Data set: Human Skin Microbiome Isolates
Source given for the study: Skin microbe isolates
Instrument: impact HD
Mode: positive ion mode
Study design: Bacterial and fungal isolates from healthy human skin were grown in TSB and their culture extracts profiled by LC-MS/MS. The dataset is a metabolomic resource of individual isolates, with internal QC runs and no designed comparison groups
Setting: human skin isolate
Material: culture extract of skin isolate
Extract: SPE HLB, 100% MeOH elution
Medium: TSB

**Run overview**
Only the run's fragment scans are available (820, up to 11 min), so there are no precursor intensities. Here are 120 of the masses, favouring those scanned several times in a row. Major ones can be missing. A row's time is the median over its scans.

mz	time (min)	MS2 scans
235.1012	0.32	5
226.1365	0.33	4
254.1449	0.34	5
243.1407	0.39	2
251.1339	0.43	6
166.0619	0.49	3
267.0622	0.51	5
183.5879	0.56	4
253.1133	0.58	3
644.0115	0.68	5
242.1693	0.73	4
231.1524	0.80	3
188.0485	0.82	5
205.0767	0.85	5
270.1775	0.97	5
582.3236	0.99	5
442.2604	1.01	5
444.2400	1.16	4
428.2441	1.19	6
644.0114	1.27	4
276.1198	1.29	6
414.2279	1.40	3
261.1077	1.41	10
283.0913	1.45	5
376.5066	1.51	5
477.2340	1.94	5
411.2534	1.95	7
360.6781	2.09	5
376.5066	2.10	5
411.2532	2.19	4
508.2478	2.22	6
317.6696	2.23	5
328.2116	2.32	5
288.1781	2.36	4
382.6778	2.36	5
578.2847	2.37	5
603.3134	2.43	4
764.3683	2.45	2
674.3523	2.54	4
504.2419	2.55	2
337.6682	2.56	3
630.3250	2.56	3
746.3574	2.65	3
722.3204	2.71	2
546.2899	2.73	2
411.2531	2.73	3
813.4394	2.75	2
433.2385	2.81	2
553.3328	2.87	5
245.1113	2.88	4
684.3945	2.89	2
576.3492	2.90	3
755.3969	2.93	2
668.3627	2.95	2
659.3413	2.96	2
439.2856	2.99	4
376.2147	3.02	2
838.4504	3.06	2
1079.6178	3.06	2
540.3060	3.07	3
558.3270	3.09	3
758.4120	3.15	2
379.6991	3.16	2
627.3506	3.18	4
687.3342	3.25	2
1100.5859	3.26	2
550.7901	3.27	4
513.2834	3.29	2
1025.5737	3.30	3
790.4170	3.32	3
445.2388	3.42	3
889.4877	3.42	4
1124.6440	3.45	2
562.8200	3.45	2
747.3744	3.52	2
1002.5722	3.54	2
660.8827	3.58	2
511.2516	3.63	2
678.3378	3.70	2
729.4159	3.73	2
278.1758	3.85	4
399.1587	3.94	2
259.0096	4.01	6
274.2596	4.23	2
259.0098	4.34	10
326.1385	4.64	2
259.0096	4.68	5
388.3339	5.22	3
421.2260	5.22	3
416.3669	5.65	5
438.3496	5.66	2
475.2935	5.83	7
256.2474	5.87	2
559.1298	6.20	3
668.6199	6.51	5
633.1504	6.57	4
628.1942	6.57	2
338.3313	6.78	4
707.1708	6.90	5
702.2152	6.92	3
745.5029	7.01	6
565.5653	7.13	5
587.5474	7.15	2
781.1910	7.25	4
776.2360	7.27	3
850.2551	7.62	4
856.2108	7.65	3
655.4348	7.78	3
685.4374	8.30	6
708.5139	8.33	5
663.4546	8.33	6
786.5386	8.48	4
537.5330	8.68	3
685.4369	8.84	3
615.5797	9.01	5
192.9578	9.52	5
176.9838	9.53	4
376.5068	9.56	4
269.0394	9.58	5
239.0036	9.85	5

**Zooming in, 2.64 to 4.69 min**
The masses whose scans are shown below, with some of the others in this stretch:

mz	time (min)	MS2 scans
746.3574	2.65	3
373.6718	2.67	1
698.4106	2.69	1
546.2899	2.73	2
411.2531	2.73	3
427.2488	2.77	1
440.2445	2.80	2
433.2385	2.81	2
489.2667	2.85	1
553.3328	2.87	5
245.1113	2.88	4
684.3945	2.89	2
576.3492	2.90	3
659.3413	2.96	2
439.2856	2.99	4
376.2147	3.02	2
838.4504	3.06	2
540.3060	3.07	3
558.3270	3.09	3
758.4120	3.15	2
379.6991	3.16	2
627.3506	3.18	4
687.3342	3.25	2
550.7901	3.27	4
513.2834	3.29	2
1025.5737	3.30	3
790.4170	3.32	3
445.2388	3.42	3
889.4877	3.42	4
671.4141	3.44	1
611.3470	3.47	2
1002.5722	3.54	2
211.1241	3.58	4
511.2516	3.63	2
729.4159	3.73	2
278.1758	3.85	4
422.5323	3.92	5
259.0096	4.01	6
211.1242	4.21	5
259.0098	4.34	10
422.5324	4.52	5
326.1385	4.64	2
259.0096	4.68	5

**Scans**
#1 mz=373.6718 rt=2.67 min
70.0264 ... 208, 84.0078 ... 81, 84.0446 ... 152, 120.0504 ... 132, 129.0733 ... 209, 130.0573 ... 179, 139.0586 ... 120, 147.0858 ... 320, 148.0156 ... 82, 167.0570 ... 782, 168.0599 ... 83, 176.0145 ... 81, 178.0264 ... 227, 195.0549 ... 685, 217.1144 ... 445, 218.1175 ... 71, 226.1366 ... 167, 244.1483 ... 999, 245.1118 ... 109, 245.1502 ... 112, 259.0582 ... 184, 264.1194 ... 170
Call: Small ions: 84.0446 C4H6NO+, 84.0078 C3H2NO2+.

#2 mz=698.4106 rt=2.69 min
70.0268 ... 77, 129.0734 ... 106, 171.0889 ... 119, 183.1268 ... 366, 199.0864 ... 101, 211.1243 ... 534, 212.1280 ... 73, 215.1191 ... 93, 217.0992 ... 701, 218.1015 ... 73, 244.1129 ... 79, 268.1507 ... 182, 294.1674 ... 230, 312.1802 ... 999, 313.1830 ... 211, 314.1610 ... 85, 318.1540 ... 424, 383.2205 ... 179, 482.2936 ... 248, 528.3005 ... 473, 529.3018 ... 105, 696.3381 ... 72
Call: Tentative formulas, best first: C33H62N3NaO9P+ 0.20.

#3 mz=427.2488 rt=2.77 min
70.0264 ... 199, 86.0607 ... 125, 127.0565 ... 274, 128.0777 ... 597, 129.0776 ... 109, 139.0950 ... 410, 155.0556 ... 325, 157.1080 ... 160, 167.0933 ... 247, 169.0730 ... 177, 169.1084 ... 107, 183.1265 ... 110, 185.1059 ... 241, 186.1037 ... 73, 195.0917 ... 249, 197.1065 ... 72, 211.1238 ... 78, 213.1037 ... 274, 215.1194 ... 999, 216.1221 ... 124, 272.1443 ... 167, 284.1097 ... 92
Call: Small ions: 169.1084 C7H13N4O+, 157.1080 C6H13N4O+.

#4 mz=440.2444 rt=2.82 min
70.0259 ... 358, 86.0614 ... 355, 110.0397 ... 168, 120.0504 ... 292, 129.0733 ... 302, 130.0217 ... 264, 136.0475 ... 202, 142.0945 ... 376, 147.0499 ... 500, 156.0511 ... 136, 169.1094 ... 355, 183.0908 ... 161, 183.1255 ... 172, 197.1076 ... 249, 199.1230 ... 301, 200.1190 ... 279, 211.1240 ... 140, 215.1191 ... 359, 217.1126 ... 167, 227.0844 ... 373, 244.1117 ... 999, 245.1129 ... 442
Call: Unassigned.

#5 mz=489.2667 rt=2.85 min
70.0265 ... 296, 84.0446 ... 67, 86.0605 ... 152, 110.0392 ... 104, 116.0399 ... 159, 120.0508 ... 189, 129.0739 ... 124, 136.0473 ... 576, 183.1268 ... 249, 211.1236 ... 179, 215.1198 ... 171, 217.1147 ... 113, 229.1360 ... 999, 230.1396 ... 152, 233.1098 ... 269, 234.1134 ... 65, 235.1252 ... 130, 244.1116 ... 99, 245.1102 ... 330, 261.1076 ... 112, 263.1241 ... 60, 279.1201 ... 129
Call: Small ions: 86.0605 C4H8NO+, 84.0446 C4H6NO+.

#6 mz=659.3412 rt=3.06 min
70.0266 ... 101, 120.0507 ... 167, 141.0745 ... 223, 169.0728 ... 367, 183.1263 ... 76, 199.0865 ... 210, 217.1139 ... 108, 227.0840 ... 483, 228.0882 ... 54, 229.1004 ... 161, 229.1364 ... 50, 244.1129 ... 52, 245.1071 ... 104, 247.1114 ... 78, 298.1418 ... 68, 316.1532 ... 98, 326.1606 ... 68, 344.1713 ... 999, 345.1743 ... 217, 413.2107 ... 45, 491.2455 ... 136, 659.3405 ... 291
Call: Best ion formula, uncertain: C32H47N6O9+. This spectrum alone may not be enough to confirm it.
Possible structures for C32H46N6O9 [M+H]+ (probability):
  CC(N)C(=O)N1CCCC1C(=O)NC(Cc1ccccc1)C(=O)N1CCCC1C(=O)NC(CCC(=O)O)C(=O)NC(C(=O)O)C(C)C (in silico) (0.17)
  not listed (0.83)
Assigned peaks:
  659.3405 C32H47N6O9+ (precursor)
  491.2455 C19H35N6O9+
  247.1114 C18H15O+
  245.1071 C17H13N2+
  229.1004 C18H13+
  199.0865 C12H11N2O+
  169.0728 C6H9N4O2+

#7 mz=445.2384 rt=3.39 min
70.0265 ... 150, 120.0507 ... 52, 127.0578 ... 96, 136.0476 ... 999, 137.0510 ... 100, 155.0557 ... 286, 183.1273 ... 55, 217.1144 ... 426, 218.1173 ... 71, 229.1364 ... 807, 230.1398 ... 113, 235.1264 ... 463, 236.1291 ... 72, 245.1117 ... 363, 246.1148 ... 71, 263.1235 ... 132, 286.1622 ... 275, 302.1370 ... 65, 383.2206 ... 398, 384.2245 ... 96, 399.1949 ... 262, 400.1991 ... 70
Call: Reads as magnesium adduct ion (MgC17H38N2O8Na+).

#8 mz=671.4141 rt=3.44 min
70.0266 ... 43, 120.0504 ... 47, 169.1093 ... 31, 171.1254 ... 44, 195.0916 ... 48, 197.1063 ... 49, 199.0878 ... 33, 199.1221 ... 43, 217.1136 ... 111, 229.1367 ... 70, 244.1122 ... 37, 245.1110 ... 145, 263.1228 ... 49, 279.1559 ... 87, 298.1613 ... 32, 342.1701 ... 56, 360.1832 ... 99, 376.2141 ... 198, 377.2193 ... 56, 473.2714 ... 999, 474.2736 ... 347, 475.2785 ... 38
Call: Best ion formula, uncertain: C35H55N6O7+. This spectrum alone may not be enough to confirm it.
Assigned peaks:
  473.2714 C20H37N6O7+
  376.2141 C22H26N5O+
  342.1701 C20H24NO4+
  245.1110 C8H15N5O4+•
  199.1221 C13H15N2+
  195.0916 C13H11N2+

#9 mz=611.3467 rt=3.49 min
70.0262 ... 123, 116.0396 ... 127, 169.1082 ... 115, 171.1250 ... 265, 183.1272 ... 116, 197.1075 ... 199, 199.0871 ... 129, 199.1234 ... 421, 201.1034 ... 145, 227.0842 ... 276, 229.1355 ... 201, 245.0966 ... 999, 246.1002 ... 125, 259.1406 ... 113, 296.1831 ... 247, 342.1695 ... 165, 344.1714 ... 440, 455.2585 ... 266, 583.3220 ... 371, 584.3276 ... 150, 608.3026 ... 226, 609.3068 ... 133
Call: Small ions: 169.1082 C7H13N4O+.

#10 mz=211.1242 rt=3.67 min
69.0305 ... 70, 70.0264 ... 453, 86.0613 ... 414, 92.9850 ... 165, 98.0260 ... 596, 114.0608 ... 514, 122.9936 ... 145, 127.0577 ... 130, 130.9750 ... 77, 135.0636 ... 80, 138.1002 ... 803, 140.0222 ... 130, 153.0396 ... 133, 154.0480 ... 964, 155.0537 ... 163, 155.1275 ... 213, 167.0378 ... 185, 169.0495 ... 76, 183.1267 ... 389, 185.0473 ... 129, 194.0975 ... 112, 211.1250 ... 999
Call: Losses from the precursor: NH3 to 194.0975.

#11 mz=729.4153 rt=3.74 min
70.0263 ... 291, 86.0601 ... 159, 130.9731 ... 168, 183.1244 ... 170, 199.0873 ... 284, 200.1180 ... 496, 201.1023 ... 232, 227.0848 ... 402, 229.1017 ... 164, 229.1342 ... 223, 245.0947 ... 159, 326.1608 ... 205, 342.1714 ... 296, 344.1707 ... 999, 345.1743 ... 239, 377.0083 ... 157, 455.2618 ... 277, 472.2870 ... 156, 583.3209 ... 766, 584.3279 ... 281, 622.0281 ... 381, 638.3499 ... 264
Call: Losses from the precursor: C3H9NO2 to 638.3499. Small ions: 86.0601 C4H8NO+.

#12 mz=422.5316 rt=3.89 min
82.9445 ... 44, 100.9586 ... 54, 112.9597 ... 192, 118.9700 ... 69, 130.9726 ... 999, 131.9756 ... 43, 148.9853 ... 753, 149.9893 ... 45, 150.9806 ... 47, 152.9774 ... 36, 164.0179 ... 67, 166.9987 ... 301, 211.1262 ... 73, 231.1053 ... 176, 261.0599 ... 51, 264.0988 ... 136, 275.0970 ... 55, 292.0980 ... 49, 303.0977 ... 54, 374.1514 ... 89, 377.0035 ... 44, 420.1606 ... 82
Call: Likely inorganic or metal-containing ion.

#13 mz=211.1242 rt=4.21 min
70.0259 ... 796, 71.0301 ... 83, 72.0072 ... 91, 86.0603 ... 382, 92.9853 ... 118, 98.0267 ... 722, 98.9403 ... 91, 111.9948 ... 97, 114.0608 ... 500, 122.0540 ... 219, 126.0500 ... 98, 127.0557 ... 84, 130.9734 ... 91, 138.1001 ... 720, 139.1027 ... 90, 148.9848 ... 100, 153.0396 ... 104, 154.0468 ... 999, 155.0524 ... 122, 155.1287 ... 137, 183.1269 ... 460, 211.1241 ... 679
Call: No annotation.

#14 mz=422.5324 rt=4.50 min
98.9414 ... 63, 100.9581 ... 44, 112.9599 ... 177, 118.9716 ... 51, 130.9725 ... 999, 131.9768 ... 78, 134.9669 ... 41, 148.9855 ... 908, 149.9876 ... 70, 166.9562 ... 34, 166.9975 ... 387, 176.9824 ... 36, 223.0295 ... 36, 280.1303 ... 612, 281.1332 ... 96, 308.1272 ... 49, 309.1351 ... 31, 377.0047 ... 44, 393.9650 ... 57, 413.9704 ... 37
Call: Likely inorganic or metal-containing ion. A better scan would help confirm this.

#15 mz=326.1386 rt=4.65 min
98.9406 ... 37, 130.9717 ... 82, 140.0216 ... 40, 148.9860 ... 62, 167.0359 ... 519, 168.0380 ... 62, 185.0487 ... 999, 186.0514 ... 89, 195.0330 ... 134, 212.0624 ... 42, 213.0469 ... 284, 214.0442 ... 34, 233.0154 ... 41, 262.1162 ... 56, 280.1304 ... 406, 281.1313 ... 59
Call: Likely formula C19H19NO4 ([M+H]+, ion C19H20NO4+).

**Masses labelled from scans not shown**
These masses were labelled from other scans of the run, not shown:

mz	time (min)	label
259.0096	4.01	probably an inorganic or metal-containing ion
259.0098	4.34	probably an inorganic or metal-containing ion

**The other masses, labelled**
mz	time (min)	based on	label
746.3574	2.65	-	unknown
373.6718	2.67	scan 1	unknown
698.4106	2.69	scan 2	unknown
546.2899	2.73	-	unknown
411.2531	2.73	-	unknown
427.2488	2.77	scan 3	unknown
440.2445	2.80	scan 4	unknown
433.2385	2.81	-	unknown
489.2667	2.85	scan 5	unknown
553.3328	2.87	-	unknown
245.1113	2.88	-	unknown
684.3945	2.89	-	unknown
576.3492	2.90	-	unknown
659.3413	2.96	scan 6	tentatively C32H47N6O9+
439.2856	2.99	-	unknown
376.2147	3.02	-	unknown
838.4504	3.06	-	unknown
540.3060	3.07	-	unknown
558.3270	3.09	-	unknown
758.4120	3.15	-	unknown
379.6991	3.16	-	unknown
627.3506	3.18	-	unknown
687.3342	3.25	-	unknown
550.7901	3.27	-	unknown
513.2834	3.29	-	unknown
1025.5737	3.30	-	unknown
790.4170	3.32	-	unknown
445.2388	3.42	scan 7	probably a magnesium adduct ion
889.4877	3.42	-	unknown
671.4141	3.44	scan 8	tentatively C35H55N6O7+
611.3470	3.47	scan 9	unknown
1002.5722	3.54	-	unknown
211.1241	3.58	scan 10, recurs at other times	unknown (perhaps background, or a peak's tail)
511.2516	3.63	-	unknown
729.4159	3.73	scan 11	unknown
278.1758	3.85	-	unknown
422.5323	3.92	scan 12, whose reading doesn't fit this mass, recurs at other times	unknown (perhaps background, or a peak's tail)
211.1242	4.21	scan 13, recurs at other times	unknown (perhaps background, or a peak's tail)
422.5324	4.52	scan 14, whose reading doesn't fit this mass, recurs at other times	unknown (perhaps background, or a peak's tail)
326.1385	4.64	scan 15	probably C19H19NO4 [M+H]+
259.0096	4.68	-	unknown